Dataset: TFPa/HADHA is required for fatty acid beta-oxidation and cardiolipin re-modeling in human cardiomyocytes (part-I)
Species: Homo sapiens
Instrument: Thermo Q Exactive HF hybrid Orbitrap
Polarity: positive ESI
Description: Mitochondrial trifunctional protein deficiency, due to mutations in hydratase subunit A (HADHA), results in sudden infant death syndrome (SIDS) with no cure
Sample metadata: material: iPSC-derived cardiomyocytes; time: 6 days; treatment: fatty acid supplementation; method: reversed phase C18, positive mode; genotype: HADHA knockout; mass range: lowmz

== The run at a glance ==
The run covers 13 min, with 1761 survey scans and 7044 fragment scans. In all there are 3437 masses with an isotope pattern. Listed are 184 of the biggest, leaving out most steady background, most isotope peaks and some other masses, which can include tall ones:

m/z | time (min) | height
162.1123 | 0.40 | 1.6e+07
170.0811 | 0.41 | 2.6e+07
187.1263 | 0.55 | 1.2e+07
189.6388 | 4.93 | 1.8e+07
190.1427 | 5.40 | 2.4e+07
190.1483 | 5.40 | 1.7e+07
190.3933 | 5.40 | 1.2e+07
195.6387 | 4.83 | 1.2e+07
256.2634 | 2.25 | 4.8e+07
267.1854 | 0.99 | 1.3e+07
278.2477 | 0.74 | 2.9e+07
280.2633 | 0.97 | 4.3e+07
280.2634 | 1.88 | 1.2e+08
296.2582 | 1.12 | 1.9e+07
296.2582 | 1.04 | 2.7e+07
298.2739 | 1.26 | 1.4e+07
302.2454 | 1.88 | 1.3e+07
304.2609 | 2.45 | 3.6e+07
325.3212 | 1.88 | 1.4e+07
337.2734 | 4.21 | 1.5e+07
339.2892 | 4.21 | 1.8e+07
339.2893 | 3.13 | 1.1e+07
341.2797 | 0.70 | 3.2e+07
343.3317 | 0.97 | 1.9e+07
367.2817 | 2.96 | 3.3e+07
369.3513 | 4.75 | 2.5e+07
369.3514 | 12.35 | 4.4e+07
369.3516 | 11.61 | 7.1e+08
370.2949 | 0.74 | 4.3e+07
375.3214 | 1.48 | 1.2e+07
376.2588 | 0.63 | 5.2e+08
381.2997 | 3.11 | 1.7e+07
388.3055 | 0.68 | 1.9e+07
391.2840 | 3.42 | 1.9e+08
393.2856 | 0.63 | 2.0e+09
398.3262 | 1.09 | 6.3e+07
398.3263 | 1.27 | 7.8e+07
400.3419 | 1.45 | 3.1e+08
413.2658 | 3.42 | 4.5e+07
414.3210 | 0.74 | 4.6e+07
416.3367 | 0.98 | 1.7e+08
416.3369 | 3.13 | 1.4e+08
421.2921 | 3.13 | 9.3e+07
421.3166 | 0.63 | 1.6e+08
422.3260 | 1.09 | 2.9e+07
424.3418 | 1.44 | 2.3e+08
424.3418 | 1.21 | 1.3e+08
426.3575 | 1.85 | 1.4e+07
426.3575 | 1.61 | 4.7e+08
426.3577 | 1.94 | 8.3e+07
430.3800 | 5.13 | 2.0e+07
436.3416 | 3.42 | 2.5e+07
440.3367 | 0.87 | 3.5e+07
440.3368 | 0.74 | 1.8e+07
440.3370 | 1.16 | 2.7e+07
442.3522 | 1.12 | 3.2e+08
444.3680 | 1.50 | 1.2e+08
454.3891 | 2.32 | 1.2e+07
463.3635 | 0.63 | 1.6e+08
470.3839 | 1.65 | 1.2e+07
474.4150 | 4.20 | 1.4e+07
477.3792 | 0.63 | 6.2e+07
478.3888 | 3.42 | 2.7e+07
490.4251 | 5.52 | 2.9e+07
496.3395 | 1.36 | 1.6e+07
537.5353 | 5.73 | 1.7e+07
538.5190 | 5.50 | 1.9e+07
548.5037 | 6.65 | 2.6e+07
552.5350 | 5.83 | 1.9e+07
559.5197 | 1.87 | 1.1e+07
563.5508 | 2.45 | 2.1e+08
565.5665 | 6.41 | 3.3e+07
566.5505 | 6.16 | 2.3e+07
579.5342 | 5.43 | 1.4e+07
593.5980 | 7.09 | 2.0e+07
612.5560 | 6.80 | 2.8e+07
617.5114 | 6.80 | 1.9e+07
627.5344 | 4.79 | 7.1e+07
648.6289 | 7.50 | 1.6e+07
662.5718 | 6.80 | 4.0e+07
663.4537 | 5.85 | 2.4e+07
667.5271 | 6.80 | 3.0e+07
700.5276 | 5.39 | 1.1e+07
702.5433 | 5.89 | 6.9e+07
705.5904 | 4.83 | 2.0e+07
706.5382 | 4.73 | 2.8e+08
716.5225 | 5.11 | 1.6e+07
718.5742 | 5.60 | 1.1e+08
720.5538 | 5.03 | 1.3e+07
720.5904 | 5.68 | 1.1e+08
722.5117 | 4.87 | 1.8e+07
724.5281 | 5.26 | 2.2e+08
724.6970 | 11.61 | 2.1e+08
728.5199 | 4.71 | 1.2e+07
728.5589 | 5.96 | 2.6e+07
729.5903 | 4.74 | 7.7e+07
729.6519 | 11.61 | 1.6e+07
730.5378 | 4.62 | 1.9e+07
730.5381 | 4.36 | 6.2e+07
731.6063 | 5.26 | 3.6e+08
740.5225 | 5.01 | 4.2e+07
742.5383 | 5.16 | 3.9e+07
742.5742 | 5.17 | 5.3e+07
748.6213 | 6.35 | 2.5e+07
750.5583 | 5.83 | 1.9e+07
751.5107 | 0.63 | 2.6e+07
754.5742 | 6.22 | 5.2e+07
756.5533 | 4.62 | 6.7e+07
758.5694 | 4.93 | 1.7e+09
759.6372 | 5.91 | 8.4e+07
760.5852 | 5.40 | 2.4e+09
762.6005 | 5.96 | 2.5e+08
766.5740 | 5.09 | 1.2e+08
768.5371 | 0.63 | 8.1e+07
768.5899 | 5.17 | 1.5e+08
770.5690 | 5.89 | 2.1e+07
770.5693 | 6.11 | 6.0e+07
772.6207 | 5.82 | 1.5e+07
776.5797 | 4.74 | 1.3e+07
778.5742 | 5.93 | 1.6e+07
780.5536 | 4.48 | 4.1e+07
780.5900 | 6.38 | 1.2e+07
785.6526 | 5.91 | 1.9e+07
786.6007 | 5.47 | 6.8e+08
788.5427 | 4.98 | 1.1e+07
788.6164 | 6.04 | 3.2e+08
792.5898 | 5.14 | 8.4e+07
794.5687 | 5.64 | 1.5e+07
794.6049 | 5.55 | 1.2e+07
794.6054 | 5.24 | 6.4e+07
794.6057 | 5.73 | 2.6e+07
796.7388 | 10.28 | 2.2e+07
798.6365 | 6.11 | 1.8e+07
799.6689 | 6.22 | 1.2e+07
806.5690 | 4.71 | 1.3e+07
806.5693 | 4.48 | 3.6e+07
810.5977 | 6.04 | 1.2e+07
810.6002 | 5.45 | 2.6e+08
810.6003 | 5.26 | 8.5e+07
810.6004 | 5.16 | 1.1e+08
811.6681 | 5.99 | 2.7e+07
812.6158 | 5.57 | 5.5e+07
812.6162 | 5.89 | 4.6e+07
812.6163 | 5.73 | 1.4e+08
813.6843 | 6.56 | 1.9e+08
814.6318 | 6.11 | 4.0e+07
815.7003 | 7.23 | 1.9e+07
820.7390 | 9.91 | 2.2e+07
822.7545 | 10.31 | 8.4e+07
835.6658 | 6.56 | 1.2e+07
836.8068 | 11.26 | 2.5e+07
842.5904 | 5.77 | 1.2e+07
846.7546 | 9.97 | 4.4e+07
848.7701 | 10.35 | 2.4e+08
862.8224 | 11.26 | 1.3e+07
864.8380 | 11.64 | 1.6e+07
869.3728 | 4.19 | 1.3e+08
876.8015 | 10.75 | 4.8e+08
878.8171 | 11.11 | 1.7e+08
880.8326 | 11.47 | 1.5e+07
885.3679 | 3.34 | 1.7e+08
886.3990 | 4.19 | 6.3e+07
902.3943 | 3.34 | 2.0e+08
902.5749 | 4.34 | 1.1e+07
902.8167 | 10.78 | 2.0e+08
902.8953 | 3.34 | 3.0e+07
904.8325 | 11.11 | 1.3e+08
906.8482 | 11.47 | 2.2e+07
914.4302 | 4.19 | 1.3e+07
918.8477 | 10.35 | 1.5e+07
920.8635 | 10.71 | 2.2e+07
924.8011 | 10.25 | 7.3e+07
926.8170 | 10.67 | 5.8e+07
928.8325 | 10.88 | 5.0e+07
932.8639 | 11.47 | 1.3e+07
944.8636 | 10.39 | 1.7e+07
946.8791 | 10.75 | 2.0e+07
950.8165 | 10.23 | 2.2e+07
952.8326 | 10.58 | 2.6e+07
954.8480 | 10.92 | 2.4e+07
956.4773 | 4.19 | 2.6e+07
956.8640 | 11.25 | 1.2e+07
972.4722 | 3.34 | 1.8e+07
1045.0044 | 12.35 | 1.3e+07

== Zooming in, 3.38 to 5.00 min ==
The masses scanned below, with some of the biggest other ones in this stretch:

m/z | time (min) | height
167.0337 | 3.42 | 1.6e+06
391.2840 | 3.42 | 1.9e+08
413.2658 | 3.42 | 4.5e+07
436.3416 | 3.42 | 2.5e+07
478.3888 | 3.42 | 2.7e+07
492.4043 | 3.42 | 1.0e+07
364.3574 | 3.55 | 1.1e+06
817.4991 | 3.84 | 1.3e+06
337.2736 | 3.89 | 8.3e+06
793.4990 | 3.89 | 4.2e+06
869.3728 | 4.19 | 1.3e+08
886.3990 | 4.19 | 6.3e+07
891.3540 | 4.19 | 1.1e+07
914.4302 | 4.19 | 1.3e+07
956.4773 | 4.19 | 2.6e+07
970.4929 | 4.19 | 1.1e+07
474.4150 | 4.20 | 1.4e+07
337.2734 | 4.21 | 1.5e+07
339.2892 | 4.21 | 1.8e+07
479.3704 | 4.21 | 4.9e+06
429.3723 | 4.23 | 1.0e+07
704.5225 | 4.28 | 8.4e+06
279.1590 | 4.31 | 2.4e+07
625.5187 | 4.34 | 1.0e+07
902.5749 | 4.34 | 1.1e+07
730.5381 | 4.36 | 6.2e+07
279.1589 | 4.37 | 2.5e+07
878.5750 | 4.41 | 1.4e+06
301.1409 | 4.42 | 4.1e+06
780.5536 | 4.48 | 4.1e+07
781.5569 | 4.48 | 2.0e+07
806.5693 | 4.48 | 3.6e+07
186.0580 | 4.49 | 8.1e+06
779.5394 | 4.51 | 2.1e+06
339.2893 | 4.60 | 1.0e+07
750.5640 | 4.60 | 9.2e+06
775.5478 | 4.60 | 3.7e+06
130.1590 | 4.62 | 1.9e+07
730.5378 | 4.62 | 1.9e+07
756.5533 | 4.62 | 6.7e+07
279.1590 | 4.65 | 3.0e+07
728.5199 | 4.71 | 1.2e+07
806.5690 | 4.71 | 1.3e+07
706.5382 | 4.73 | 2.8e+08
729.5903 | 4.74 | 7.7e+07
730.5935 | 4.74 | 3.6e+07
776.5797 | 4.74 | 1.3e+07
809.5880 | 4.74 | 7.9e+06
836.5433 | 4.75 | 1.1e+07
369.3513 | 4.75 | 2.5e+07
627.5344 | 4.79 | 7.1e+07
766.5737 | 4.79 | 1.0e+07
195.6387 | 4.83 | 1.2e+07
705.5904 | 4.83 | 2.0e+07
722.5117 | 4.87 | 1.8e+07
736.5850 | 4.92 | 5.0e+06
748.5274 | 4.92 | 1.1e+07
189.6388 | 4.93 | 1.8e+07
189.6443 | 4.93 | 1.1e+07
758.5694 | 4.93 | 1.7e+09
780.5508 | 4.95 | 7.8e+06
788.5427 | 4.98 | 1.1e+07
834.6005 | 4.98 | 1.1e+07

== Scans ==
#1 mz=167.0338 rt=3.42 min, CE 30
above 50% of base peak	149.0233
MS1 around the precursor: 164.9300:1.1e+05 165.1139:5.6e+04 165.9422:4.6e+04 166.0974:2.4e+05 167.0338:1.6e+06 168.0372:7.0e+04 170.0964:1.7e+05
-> Ion formula probably C8H7O4+. Possibly formed in the source.
Fragment ions:
149.0233 C8H5O3+ (loss of H2O)

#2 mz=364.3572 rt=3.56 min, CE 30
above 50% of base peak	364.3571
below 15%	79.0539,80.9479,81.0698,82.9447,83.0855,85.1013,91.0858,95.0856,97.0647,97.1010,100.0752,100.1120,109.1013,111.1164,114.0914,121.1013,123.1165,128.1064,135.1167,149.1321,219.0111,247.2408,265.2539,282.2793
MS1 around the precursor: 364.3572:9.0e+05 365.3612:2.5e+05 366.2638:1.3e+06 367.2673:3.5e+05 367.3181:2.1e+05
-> C24H46NO+; most likely C24H45NO as [M+H]+. No structure assigned.
Fragment ions:
79.0539 C6H7+
81.0698 C6H9+
83.0855 C6H11+
85.1013 C6H13+
95.0856 C7H11+
97.0647 C6H9O+
97.1010 C7H13+
100.0752 C5H10NO+
100.1120 C6H14N+
109.1013 C8H13+
111.1164 C8H15+
114.0914 C6H12NO+
121.1013 C9H13+
123.1165 C9H15+
128.1064 C7H14NO+
135.1167 C10H15+
149.1321 C11H17+
282.2793 C18H36NO+ (loss of C6H10)
364.3571 precursor

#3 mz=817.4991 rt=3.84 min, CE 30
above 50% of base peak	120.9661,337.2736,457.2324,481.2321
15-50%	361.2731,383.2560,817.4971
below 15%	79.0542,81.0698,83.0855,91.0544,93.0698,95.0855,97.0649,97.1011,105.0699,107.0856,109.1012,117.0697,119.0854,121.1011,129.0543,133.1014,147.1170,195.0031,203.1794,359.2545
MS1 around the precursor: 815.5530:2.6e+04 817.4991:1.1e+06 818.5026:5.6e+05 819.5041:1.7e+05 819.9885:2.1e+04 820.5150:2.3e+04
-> Ion formula probably C44H75NaO10P+.
Fragment ions:
79.0542 C6H7+
81.0698 C6H9+
83.0855 C6H11+
91.0544 C7H7+
93.0698 C7H9+
95.0855 C7H11+
105.0699 C8H9+
107.0856 C8H11+
109.1012 C8H13+
119.0854 C9H11+
121.1011 C9H13+
133.1014 C10H13+
195.0031 C3H9NaO6P+
337.2736 C21H37O3+
359.2545 C21H36NaO3+
361.2731 C23H37O3+
457.2324 C21H39NaO7P+
481.2321 C23H39NaO7P+
817.4971 precursor

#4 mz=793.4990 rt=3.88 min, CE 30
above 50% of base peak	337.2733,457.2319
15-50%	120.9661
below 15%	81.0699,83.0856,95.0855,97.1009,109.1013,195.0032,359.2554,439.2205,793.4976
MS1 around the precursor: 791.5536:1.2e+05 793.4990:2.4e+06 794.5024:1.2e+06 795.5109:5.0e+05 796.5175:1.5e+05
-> C42H75NaO10P+; most likely C42H75O10P as [M+Na]+. No structure assigned. Class: Glycerophospholipids.
Fragment ions:
81.0699 C6H9+
95.0855 C7H11+
337.2733 C21H37O3+
359.2554 C21H36NaO3+
457.2319 C21H39NaO7P+
793.4976 precursor

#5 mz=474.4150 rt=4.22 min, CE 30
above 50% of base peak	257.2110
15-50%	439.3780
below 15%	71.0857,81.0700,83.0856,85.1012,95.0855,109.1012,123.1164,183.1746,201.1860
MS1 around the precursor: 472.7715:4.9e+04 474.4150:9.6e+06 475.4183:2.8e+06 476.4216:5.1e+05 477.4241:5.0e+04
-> Level 3: DG 12:0_12:0 | C27H52O5 | [M+NH4]+.
Fragment ions:
71.0857 C5H11+
83.0856 C6H11+
85.1012 C6H13+
95.0855 C7H11+
109.1012 C8H13+
183.1746 C12H23O+
257.2110 C15H29O3+
439.3780 C27H51O4+ (loss of H2O + NH3)

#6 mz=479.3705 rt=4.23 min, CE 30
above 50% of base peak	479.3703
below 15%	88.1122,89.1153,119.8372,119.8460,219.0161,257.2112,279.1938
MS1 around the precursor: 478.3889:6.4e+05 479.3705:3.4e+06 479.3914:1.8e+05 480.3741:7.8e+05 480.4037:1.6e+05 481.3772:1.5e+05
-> Appears at about the same time as scan 5, and the two masses fit one molecule, C27H52O5, as [M+NH4]+ there and [M+Na]+ here. So this ion is probably C27H52NaO5+.

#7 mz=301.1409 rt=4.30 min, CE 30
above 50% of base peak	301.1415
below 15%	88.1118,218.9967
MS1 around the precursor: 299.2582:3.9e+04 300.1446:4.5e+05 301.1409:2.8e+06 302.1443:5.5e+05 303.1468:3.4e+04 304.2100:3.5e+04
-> The ion is C16H22NaO4+. This scan alone may not settle the call.

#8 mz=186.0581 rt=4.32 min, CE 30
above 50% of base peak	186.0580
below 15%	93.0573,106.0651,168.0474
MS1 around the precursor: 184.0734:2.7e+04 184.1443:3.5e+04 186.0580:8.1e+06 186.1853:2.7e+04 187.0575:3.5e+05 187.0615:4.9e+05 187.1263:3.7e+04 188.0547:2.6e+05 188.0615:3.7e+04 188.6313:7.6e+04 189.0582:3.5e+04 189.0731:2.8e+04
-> Ion formula probably C8H12NO2S+. The call may need more than this one scan.
Fragment ions:
93.0573 C6H7N+•
106.0651 C7H8N+ (loss of CH4O2S)
168.0474 C8H10NOS+ (loss of H2O)
186.0580 precursor

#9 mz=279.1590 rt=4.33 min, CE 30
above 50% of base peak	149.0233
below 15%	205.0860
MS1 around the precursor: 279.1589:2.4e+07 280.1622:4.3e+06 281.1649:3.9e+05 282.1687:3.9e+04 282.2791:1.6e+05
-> [M+H]+ of C16H22O4; a weak lead is Dibutyl phthalate, CCCCOC(=O)c1ccccc1C(=O)OCCCC or something close to it. Class: Benzene and substituted derivatives.
Ranked candidates for C16H22O4 [M+H]+:
Dibutyl phthalate, CCCCOC(=O)c1ccccc1C(=O)OCCCC, p=0.44
Diisobutyl phthalate, CC(C)COC(=O)c1ccccc1C(=O)OCC(C)C, p=0.07
Octyl hydrogen phthalate, CCCCCCCCOC(=O)c1ccccc1C(=O)O, p=0.06
not listed, p=0.43
Fragment ions:
149.0233 C8H5O3+ (loss of C8H18O)

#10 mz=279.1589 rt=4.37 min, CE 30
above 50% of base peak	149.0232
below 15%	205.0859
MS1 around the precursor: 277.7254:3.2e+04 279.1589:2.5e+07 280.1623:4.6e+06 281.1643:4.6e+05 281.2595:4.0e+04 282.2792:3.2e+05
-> [M+H]+ of C16H22O4; a weak lead is Dibutyl phthalate, CCCCOC(=O)c1ccccc1C(=O)OCCCC or something close to it. Class: Benzene and substituted derivatives.
Ranked candidates for C16H22O4 [M+H]+:
Dibutyl phthalate, CCCCOC(=O)c1ccccc1C(=O)OCCCC, p=0.44
Diisobutyl phthalate, CC(C)COC(=O)c1ccccc1C(=O)OCC(C)C, p=0.06
Octyl hydrogen phthalate, CCCCCCCCOC(=O)c1ccccc1C(=O)O, p=0.05
not listed, p=0.45
Fragment ions:
149.0232 C8H5O3+ (loss of C8H18O)

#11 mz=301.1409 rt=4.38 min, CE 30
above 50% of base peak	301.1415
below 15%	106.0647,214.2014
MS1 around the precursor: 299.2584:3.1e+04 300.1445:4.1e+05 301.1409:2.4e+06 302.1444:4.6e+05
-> The ion is C16H22NaO4+. This scan alone may not settle the call.

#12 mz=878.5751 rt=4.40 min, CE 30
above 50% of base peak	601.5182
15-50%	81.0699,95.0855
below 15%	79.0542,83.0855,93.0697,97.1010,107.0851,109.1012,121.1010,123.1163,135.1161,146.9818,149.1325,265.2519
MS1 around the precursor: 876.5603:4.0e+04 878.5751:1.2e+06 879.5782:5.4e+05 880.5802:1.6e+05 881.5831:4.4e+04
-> C45H85NO13P+; most likely C45H81O13P as [M+NH4]+. No structure assigned.
Fragment ions:
79.0542 C6H7+
81.0699 C6H9+
83.0855 C6H11+
93.0697 C7H9+
95.0855 C7H11+
97.1010 C7H13+
109.1012 C8H13+
121.1010 C9H13+
123.1163 C9H15+
135.1161 C10H15+
265.2519 C18H33O+
601.5182 C39H69O4+

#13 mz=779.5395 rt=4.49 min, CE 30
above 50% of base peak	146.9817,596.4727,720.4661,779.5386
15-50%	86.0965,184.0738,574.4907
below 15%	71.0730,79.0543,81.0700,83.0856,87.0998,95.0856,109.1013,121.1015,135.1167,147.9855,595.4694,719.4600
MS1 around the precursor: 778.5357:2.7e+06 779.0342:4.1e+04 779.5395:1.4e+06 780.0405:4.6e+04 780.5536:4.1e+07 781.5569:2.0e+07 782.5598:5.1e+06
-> Likely the lipid PC 34:3 (C42H78NO8P, [M+Na]+). The selected precursor is its M+1 isotope peak.

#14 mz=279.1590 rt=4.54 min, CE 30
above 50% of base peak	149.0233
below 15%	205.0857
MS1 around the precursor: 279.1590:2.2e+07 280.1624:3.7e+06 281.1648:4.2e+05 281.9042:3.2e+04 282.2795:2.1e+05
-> C16H23O4+; most likely C16H22O4 as [M+H]+. No structure assigned. Class: Benzene and substituted derivatives.
Ranked candidates for C16H22O4 [M+H]+:
Dibutyl phthalate, CCCCOC(=O)c1ccccc1C(=O)OCCCC, p=0.44
Diisobutyl phthalate, CC(C)COC(=O)c1ccccc1C(=O)OCC(C)C, p=0.08
Octyl hydrogen phthalate, CCCCCCCCOC(=O)c1ccccc1C(=O)O, p=0.06
not listed, p=0.42
Fragment ions:
149.0233 C8H5O3+ (loss of C8H18O)

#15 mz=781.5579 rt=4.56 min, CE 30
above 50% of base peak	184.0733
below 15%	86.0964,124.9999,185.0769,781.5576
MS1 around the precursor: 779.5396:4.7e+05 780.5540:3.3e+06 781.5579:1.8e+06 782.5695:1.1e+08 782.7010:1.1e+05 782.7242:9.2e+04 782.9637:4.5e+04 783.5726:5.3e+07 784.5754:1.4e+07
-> Lipid PC 36:5 (C44H78NO8P, [M+H]+); chains and positions are not fixed. The selected precursor is its M+1 isotope peak.

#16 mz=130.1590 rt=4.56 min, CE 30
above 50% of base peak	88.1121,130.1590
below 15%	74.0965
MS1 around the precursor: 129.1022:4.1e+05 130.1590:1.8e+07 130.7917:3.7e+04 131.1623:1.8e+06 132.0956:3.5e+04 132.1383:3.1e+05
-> The ion is C8H20N+. Class: Organonitrogen compounds.
Fragment ions:
74.0965 C4H12N+ (loss of C4H8)
88.1121 C5H14N+ (loss of C3H6)
130.1590 precursor

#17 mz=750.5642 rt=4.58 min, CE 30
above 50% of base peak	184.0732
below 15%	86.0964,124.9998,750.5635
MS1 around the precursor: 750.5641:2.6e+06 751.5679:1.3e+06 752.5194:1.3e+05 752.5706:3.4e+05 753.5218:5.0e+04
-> The ion is C40H81NO9P+. Class: Glycerophospholipids.
Fragment ions:
86.0964 C5H12N+
124.9998 C2H6O4P+
184.0732 C5H15NO4P+
750.5635 precursor

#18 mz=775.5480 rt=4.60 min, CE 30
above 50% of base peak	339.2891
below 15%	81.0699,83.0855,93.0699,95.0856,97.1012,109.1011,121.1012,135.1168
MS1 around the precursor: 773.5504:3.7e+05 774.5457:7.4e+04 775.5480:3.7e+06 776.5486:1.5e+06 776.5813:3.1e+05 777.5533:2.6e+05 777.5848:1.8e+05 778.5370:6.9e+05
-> C42H80O10P+; most likely C42H79O10P as [M+H]+. No structure assigned. Class: Glycerophospholipids.
Fragment ions:
81.0699 C6H9+
83.0855 C6H11+
95.0856 C7H11+
97.1012 C7H13+
121.1012 C9H13+
339.2891 C21H39O3+

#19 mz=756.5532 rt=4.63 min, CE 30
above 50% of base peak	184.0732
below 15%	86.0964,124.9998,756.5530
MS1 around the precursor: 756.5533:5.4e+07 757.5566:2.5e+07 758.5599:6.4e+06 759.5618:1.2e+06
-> C42H79NO8P+; most likely C42H78NO8P as [M+H]+. No structure assigned. Class: Glycerophospholipids.
Fragment ions:
86.0964 C5H12N+
124.9998 C2H6O4P+
184.0732 C5H15NO4P+
756.5530 precursor

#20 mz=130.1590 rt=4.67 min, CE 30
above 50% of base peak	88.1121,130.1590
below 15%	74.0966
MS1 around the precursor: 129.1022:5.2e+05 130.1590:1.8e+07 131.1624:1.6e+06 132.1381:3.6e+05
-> The ion is C8H20N+. Class: Organonitrogen compounds.
Fragment ions:
74.0966 C4H12N+ (loss of C4H8)
88.1121 C5H14N+ (loss of C3H6)
130.1590 precursor

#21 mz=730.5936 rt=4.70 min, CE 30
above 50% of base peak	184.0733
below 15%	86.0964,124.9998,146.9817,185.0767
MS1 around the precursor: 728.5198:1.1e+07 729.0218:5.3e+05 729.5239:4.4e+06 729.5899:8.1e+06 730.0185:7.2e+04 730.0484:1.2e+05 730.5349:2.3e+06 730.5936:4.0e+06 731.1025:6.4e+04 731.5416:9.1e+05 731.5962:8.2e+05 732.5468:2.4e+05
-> Lipid SM 36:2;O2 (C41H81N2O6P, [M+H]+); chains and positions are not fixed. The selected precursor is its M+1 isotope peak.

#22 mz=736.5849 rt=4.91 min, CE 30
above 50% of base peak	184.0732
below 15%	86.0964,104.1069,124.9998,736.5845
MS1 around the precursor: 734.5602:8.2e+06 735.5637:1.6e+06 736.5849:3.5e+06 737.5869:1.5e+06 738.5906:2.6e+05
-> Tentatively the lipid PC O-32:0;O (C40H82NO8P, [M+H]+).
Fragment ions:
86.0964 C5H12N+
124.9998 C2H6O4P+
184.0732 C5H15NO4P+
736.5845 precursor

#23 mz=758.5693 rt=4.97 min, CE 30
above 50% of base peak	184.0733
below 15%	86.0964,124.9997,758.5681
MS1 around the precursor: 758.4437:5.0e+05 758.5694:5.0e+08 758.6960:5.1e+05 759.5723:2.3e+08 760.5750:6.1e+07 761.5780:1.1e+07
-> Elutes with scan 22, and together they fit one molecule, C40H82NO8P, as [M+H]+ there and [M+Na]+ here. The ion is then C40H82NNaO8P+.
Fragment ions:
86.0964 C5H12N+
758.5681 precursor

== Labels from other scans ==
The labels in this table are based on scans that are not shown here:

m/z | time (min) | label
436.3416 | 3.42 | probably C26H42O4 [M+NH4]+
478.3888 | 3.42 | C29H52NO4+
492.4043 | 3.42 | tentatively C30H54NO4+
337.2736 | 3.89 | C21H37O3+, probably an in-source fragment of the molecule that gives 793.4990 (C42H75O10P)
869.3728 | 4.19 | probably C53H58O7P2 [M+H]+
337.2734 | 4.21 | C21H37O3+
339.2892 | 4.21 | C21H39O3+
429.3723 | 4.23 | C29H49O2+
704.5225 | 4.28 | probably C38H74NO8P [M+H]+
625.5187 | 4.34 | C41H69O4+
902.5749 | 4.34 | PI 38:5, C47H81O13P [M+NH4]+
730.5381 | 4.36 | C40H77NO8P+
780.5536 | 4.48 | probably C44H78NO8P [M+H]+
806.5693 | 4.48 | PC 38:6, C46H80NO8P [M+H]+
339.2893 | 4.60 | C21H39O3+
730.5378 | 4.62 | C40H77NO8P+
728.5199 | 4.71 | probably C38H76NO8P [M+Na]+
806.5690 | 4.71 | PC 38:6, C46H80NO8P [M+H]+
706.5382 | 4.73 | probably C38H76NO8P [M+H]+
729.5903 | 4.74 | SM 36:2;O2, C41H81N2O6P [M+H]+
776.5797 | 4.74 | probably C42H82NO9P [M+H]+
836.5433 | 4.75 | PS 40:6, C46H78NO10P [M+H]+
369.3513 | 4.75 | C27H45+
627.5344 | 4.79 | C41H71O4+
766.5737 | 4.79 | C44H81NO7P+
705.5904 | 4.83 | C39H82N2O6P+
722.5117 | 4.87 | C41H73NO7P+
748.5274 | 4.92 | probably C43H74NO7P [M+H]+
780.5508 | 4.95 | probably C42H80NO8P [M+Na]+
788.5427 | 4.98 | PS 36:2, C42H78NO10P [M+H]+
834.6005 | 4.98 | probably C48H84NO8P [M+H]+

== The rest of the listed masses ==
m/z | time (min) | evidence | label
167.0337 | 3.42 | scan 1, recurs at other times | tentatively C8H7O4+ (perhaps background, or a peak's tail)
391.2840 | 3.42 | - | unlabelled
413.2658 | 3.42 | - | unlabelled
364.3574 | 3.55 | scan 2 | probably C24H45NO [M+H]+
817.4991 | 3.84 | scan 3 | tentatively C44H75NaO10P+
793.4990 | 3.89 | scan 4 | probably C42H75O10P [M+Na]+
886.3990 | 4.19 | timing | probably [M+NH4]+ of the molecule that gives 869.3728 (C53H58O7P2)
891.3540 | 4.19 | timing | probably [M+Na]+ of the molecule that gives 869.3728 (C53H58O7P2)
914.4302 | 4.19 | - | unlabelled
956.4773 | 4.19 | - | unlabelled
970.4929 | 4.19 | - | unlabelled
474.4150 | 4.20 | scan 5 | DG 12:0_12:0, C27H52O5 [M+NH4]+
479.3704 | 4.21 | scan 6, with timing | probably [M+Na]+ of the molecule that gives 474.4150 (DG 12:0_12:0)
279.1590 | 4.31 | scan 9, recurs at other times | tentatively Dibutyl phthalate or an isomer, C16H22O4 [M+H]+, usually a lab contaminant (perhaps background, or a peak's tail)
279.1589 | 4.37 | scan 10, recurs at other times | tentatively Dibutyl phthalate or an isomer, C16H22O4 [M+H]+, usually a lab contaminant (perhaps background, or a peak's tail)
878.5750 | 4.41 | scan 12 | probably C45H81O13P [M+NH4]+
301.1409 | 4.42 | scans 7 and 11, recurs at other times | probably C16H22NaO4+ (perhaps background, or a peak's tail)
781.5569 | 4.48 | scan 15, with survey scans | probably an isotope peak of 780.5536
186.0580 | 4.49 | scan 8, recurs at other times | tentatively C8H12NO2S+ (perhaps background, or a peak's tail)
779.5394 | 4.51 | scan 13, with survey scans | probably an isotope peak of 778.5357
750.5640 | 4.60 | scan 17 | C40H81NO9P+
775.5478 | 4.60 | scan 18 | probably C42H79O10P [M+H]+
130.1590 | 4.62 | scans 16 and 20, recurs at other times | C8H20N+ (perhaps background, or a peak's tail)
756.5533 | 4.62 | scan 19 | probably C42H78NO8P [M+H]+
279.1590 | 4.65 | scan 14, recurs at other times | probably C16H22O4 [M+H]+ (perhaps background, or a peak's tail)
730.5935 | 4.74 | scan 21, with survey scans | probably an isotope peak of 729.5903
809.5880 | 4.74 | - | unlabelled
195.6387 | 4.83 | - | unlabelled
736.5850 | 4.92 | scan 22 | tentatively PC O-32:0;O, C40H82NO8P [M+H]+
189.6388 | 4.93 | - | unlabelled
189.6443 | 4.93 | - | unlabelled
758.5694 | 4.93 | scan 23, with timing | probably [M+Na]+ of the molecule that gives 736.5850 (tentatively PC O-32:0;O)

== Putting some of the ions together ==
- At 3.89 min, 2 masses probably come from one molecule, C42H75O10P: 793.4990 [M+Na]+ and 337.2736 fragment.
- At 4.19 min, 3 masses probably come from one molecule, C53H58O7P2: 869.3728 [M+H]+, 891.3540 [M+Na]+ and 886.3990 [M+NH4]+.
- At 4.20 min, 2 masses probably come from one molecule, DG 12:0_12:0 (C27H52O5): 474.4150 [M+NH4]+ and 479.3704 [M+Na]+.
- At 4.92 min, 2 masses probably come from one molecule, tentatively PC O-32:0;O (C40H82NO8P): 736.5850 [M+H]+ and 758.5694 [M+Na]+.